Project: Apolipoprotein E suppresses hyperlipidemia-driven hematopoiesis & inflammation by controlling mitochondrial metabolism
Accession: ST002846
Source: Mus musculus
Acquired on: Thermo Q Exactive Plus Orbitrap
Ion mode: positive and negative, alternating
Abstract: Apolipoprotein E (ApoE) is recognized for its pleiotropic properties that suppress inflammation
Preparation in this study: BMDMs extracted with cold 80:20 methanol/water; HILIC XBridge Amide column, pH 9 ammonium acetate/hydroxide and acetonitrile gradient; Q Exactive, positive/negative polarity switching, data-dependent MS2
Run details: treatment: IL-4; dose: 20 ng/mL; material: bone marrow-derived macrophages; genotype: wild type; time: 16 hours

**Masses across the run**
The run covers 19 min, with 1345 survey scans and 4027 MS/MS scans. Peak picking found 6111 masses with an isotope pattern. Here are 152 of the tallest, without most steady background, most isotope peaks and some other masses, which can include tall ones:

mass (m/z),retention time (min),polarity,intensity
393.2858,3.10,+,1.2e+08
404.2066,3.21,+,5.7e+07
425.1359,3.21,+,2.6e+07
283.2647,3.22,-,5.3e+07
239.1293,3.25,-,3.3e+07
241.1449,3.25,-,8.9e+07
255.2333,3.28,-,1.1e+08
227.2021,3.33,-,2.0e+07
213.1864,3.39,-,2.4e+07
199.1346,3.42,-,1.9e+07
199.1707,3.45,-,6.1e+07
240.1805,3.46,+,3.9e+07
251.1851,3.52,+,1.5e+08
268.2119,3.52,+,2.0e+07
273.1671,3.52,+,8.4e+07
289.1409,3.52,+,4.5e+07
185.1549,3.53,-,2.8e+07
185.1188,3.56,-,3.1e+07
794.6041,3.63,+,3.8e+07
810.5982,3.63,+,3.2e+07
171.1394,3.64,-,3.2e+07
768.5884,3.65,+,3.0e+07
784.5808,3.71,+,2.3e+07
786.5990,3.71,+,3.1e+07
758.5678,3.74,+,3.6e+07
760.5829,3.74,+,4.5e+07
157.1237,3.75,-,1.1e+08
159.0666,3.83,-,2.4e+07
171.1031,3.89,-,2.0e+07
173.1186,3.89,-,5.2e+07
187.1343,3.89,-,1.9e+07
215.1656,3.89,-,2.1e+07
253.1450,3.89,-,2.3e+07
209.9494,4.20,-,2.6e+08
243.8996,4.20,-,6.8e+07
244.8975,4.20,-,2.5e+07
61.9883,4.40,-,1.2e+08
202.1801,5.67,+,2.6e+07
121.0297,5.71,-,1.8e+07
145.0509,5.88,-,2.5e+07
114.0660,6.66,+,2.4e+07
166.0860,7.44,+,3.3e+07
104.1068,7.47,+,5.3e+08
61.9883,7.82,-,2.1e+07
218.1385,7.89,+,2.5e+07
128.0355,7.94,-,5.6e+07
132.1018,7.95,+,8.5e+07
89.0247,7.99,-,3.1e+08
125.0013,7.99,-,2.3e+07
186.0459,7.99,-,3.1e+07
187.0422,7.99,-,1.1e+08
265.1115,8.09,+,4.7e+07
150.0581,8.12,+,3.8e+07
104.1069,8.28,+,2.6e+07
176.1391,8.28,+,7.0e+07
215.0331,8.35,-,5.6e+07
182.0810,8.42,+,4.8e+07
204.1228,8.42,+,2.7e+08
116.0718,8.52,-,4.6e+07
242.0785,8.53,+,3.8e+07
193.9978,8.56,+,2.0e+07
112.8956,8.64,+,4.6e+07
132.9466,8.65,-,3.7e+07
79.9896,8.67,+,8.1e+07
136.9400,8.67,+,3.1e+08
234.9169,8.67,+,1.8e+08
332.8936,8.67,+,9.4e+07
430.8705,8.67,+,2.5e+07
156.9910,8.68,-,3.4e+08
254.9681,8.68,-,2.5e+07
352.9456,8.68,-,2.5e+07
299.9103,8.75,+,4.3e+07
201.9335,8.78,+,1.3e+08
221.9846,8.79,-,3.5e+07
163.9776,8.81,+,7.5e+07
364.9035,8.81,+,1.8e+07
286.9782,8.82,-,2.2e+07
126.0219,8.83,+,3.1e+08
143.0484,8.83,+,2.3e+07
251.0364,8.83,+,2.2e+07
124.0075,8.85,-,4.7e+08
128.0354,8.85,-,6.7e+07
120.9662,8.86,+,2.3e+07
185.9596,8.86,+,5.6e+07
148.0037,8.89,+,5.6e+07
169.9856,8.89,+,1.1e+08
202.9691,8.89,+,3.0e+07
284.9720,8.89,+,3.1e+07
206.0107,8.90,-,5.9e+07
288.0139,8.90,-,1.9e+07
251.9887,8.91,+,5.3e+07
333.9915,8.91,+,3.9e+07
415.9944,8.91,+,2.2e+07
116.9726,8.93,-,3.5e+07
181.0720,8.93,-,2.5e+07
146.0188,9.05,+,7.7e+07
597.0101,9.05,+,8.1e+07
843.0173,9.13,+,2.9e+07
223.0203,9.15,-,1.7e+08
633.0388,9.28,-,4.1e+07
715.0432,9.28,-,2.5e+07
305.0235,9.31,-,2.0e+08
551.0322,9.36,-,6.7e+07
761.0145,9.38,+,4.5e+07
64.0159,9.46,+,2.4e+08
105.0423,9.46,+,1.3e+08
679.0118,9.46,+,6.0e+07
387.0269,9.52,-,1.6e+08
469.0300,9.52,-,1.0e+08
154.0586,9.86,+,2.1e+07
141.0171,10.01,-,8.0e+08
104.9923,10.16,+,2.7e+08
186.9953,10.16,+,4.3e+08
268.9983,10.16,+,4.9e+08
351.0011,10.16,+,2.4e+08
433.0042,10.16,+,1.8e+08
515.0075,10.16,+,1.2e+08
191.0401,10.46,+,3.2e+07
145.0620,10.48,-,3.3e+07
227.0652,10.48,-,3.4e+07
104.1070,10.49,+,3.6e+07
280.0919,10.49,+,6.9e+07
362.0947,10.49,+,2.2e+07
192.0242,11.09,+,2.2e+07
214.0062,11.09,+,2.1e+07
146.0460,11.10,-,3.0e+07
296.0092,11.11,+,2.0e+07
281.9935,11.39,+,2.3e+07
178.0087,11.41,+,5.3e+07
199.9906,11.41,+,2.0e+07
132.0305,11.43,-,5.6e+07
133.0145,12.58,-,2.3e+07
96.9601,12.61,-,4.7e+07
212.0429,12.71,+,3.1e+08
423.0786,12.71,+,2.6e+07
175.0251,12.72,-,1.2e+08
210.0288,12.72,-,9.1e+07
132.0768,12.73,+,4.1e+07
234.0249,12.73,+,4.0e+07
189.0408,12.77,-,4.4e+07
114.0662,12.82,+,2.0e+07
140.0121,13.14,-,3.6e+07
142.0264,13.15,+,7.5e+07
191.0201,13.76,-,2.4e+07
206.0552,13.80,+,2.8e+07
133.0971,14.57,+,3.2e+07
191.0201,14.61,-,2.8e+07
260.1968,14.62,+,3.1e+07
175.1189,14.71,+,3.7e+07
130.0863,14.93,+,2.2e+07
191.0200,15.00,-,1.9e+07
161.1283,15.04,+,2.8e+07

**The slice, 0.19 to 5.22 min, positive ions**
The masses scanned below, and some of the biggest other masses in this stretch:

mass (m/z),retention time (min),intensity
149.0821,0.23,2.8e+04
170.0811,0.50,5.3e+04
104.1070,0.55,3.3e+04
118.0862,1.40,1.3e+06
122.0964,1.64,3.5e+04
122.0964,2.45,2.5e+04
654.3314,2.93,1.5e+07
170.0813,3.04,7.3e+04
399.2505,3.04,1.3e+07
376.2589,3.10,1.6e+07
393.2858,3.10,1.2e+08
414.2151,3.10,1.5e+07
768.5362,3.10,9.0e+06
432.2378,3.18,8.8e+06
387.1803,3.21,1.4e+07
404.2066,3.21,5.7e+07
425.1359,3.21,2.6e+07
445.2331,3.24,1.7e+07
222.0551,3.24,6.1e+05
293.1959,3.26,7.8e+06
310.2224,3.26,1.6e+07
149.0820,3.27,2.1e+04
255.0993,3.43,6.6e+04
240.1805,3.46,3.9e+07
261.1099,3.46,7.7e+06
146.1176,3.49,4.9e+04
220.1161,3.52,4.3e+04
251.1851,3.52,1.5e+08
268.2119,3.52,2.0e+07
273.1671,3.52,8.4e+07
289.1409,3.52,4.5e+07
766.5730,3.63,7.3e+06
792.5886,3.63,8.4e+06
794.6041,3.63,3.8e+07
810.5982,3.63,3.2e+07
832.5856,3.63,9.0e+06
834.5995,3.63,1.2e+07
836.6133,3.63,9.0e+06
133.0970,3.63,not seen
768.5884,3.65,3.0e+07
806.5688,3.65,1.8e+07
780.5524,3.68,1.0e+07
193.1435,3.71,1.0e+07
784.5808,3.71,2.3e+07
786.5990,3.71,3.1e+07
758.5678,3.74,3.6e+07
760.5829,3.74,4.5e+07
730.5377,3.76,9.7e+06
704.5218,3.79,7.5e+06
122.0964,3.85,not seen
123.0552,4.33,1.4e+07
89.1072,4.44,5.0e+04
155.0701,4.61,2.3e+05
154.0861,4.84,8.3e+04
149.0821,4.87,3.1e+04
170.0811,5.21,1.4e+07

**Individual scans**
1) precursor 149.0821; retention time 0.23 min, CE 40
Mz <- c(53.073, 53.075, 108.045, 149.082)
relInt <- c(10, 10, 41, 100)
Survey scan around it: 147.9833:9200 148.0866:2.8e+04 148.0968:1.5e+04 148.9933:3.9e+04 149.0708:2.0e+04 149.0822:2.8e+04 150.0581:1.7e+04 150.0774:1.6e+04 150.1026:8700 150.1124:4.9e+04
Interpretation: Ion formula C7H9N4+; adduct and structure open. A better scan would help confirm this. The spectrum may be mixed.

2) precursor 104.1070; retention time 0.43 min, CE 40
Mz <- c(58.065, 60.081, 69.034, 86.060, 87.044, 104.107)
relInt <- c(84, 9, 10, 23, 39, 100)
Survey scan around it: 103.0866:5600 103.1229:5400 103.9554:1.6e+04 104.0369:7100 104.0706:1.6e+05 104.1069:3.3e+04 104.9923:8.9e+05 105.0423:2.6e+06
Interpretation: [M]+ of C5H14NO; probably Choline, C[N+](C)(C)CCO or a near isomer. The spectrum may be mixed.
Candidates for C5H14NO [M]+, with the chance of each: Choline, C[N+](C)(C)CCO: 0.48; other: 0.52
Annotated peaks: 58.065 = C3H8N+; 60.081 = C3H10N+; 104.107 = C5H14NO+ (precursor)

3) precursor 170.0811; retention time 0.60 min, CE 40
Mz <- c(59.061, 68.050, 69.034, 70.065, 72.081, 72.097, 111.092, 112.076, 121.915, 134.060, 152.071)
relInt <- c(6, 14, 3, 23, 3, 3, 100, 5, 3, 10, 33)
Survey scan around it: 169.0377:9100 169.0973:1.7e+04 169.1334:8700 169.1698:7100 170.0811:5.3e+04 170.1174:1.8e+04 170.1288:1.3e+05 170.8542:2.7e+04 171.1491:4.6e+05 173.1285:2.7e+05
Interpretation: Likely formula C8H11NO3 ([M+H]+, ion C8H12NO3+). Much of the strong signal is not assigned to this ion. The spectrum may be mixed.

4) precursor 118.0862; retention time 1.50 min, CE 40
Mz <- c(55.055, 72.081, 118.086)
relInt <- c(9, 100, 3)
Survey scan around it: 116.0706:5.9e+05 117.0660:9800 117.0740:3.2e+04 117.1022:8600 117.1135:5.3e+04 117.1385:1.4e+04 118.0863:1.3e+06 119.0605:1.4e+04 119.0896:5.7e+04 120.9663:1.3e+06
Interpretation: Ion formula C5H12NO2+; adduct and structure open.
Annotated peaks: 55.055 = C4H7+; 72.081 = C4H10N+; 118.086 = C5H12NO2+ (precursor)

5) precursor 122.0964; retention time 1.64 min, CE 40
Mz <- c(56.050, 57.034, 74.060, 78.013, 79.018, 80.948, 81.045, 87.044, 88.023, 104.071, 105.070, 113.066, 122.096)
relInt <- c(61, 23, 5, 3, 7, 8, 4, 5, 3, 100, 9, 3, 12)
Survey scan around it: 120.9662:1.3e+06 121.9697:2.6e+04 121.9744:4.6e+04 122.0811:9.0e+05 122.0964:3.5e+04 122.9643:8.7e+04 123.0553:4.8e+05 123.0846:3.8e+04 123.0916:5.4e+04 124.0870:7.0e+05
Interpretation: Ion formula C8H12N+; adduct and structure open. The spectrum may be mixed.

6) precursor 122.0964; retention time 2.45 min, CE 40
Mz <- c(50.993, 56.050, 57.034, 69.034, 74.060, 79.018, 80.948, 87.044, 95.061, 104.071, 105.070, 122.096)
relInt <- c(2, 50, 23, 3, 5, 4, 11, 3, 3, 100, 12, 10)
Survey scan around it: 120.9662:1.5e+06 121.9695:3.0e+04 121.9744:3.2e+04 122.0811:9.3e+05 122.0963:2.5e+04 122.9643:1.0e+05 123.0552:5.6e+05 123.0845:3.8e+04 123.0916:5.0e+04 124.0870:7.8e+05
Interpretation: Ion formula C8H12N+; adduct and structure open. The spectrum may be mixed.

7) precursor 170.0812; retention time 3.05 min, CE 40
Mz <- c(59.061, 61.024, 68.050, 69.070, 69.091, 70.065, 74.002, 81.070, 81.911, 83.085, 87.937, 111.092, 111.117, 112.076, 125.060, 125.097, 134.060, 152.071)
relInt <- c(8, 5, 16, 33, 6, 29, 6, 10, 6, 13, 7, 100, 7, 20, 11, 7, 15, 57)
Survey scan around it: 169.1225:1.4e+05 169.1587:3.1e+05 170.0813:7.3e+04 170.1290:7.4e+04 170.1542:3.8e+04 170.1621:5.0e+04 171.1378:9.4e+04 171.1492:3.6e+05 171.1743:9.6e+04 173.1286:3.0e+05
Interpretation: Likely formula C8H11NO3 ([M+H]+, ion C8H12NO3+). The spectrum may be mixed.
Candidates for C8H11NO3 [M+H]+, with the chance of each: pyridoxine, Cc1ncc(CO)c(CO)c1O: 0.28; Norepinephrine, NCC(O)c1ccc(O)c(O)c1: 0.04; other: 0.68
Annotated peaks: 68.050 = C4H6N+; 69.070 = C5H9+; 70.065 = C4H8N+; 81.070 = C6H9+; 83.085 = C6H11+; 112.076 = C6H10NO+; 125.060 = C7H9O2+; 134.060 = C8H8NO+; 152.071 = C8H10NO2+

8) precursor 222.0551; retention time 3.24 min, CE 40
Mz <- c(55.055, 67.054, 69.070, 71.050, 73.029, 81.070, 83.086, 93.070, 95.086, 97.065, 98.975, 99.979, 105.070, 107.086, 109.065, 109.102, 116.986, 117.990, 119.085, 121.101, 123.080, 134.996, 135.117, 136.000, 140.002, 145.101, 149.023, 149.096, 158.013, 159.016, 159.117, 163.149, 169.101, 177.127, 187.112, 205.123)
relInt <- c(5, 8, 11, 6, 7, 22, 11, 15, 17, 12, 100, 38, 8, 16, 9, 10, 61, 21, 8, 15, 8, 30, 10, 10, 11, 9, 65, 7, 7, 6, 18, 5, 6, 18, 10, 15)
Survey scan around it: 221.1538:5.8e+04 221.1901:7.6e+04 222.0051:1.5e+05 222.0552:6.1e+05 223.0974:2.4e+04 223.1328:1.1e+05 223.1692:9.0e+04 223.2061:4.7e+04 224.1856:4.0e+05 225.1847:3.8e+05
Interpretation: Small ions: 73.029 C3H5O2+, 71.050 C4H7O+, 69.070 C5H9+, 67.054 C5H7+, 55.055 C4H7+.

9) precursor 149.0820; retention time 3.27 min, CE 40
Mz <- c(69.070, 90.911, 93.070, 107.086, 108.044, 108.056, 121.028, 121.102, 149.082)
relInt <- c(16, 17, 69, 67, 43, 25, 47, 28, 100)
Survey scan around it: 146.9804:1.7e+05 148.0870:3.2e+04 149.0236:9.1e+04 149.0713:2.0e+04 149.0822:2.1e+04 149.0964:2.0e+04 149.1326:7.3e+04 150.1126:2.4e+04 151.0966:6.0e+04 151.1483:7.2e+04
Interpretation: Small ions: 107.086 C8H11+, 93.070 C7H9+, 69.070 C5H9+. The spectrum may be mixed.

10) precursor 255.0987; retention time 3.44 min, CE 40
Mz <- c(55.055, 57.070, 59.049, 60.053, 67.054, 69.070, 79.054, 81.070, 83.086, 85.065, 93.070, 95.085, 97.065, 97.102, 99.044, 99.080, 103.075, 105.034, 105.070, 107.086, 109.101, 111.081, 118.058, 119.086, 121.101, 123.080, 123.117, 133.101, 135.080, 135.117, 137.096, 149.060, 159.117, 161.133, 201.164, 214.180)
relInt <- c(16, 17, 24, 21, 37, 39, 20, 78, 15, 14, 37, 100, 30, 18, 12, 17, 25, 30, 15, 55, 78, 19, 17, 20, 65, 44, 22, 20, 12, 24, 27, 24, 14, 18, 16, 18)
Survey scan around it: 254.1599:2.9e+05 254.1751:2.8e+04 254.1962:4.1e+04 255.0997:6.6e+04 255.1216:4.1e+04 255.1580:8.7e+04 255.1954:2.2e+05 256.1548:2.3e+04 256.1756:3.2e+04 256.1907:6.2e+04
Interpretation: Ranked ion formulas (unconfirmed): C11H15N2O5+ 0.26; C9H20O6P+ 0.22. Small ions: 159.117 C12H15+, 135.117 C10H15+, 133.101 C10H13+, 121.101 C9H13+, 119.086 C9H11+, 111.081 C7H11O+, 109.101 C8H13+, 107.086 C8H11+, 105.070 C8H9+, 97.102 C7H13+, 95.085 C7H11+, 93.070 C7H9+, 83.086 C6H11+, 81.070 C6H9+, 79.054 C6H7+, 69.070 C5H9+, 67.054 C5H7+, 59.049 C3H7O+, 57.070 C4H9+, 55.055 C4H7+. The spectrum may be mixed.

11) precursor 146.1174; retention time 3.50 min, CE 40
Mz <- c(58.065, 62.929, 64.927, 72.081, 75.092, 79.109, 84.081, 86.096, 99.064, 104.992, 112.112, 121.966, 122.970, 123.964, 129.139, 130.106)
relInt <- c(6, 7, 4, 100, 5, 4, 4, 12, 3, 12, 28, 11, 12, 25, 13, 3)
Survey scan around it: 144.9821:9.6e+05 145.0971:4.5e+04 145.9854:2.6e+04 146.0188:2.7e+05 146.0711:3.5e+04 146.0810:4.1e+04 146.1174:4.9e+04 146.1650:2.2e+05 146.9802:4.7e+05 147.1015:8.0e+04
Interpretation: Ion formula C7H16NO2+; adduct and structure open. A better scan would help confirm this. The spectrum may be mixed.
Annotated peaks: 58.065 = C3H8N+; 72.081 = C4H10N+; 84.081 = C5H10N+; 86.096 = C5H12N+

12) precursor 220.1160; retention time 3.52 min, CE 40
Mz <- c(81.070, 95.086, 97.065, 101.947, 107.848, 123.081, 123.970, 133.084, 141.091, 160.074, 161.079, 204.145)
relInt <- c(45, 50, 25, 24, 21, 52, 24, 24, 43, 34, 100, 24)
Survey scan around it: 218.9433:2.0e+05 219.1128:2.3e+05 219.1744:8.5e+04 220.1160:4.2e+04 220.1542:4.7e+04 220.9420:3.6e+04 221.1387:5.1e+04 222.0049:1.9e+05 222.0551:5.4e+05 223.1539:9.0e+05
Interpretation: Small ions: 95.086 C7H11+, 81.070 C6H9+. The spectrum may be mixed.

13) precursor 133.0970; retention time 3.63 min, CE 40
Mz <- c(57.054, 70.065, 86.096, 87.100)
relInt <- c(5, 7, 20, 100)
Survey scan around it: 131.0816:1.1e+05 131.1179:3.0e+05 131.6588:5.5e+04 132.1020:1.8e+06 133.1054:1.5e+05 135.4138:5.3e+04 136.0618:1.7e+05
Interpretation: Ion formula probably C5H13N2O2+. Another ion of the same compound would help confirm this. Much of the strong signal is not assigned to this ion.

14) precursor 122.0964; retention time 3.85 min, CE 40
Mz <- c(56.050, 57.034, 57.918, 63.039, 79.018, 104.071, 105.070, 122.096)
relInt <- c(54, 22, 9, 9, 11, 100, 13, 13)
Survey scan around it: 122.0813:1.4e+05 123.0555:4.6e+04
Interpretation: Ion formula C8H12N+; adduct and structure open.

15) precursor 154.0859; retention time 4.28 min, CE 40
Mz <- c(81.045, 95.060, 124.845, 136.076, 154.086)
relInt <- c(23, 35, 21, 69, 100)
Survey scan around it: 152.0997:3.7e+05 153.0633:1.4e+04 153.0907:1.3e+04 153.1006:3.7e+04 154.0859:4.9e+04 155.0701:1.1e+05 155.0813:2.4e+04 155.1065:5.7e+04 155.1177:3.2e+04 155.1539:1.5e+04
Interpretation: Likely formula C8H11NO2 ([M+H]+, ion C8H12NO2+).

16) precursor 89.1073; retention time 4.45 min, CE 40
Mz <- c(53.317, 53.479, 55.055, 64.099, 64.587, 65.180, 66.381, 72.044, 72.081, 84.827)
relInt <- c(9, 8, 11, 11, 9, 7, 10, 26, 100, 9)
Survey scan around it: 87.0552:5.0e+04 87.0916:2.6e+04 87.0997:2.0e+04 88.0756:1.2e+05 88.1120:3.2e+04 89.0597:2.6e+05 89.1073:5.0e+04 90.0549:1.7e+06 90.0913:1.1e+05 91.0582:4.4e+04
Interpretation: Tentatively Putrescine, NCCCCN or a related isomer (C4H12N2, [M+H]+). The spectrum may be mixed.
Candidates for C4H12N2 [M+H]+, with the chance of each: Putrescine, NCCCCN: 0.45; other: 0.55
Annotated peaks: 72.081 = C4H10N+

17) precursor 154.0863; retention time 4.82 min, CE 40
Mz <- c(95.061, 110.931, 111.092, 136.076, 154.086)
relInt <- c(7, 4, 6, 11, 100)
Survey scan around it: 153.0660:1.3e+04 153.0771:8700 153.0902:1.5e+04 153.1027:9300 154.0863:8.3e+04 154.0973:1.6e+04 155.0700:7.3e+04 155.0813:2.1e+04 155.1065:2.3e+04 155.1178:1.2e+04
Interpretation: Likely formula C8H11NO2 ([M+H]+, ion C8H12NO2+).

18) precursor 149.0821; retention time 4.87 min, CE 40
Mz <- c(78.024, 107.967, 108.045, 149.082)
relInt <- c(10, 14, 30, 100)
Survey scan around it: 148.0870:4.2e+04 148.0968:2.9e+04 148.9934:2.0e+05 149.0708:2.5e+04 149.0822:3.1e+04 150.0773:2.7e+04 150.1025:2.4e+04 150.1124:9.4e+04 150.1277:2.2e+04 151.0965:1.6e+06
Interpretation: Ion formula probably C7H9N4+. A better scan would help confirm this. The spectrum may be mixed.

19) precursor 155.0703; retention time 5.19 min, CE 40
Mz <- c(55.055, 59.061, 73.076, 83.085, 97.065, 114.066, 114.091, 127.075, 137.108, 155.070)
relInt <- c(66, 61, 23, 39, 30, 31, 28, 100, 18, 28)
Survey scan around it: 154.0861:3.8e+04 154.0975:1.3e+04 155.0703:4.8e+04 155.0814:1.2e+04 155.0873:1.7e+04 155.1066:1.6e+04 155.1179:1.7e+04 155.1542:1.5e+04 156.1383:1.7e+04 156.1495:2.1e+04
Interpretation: Ion formula probably C8H11O3+. The spectrum may be mixed.
Annotated peaks: 55.055 = C4H7+; 83.085 = C6H11+; 97.065 = C6H9O+; 127.075 = C7H11O2+; 155.070 = C8H11O3+ (precursor)

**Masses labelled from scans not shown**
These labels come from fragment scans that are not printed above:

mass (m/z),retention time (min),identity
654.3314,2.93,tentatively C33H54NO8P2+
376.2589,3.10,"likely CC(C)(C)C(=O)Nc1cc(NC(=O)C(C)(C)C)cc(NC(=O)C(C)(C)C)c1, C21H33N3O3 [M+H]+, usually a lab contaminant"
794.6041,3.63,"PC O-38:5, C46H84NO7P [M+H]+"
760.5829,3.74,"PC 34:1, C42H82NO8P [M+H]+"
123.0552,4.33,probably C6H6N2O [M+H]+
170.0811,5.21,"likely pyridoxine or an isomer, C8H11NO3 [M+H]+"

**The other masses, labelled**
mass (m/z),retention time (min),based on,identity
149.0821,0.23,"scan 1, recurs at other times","probably C7H9N4+ (the spectrum may be mixed) (perhaps background, or a peak's tail)"
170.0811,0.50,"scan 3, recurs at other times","probably C8H11NO3 [M+H]+ (the spectrum may be mixed) (perhaps background, or a peak's tail)"
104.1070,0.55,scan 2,"likely Choline or an isomer, C5H14NO [M]+ (the spectrum may be mixed)"
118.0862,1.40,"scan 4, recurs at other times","C5H12NO2+ (perhaps background, or a peak's tail)"
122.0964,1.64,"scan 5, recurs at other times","probably C8H12N+ (the spectrum may be mixed) (perhaps background, or a peak's tail)"
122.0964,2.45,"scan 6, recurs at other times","probably C8H12N+ (the spectrum may be mixed) (perhaps background, or a peak's tail)"
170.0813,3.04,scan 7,probably C8H11NO3 [M+H]+ (the spectrum may be mixed)
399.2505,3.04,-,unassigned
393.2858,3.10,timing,"probably [M+NH4]+ of the molecule that gives 376.2589 (C21H33N3O3), usually a lab contaminant"
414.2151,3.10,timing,"probably [M+K]+ of the molecule that gives 376.2589 (C21H33N3O3), usually a lab contaminant"
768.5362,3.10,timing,"probably [2M+NH4]+ of the molecule that gives 376.2589 (C21H33N3O3), usually a lab contaminant"
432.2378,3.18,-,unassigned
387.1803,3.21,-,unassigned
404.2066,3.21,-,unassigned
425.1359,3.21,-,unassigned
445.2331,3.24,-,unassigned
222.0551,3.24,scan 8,unassigned
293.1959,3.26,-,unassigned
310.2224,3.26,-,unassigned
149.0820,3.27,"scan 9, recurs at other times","unassigned (perhaps background, or a peak's tail)"
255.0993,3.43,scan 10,unassigned
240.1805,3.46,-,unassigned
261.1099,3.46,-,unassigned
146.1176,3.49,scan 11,probably C7H16NO2+ (the spectrum may be mixed)
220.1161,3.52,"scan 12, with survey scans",probably an isotope peak of 219.1128
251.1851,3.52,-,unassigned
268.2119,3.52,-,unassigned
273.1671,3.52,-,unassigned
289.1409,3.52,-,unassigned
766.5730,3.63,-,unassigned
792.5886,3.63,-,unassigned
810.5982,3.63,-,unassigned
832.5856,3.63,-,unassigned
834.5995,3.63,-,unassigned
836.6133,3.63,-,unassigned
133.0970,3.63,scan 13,"tentatively C5H13N2O2+ (the spectrum may be mixed) (not in the survey scan, so doubtful)"
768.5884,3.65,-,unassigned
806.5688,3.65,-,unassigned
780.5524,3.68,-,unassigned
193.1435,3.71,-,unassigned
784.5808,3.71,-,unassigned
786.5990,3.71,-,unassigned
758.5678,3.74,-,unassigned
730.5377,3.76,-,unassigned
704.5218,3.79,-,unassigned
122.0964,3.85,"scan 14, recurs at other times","probably C8H12N+ (not in the survey scan, so doubtful) (perhaps background, or a peak's tail)"
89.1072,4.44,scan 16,"tentatively Putrescine or an isomer, C4H12N2 [M+H]+ (the spectrum may be mixed)"
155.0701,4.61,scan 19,tentatively C8H11O3+ (the spectrum may be mixed)
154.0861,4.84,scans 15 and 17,probably C8H11NO2 [M+H]+
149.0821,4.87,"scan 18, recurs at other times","tentatively C7H9N4+ (the spectrum may be mixed) (perhaps background, or a peak's tail)"

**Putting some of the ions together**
- At 3.10 min, 4 masses probably come from one molecule, likely CC(C)(C)C(=O)Nc1cc(NC(=O)C(C)(C)C)cc(NC(=O)C(C)(C)C)c1 (C21H33N3O3), usually a lab contaminant: 376.2589 [M+H]+, 393.2858 [M+NH4]+, 414.2151 [M+K]+ and 768.5362 [2M+NH4]+.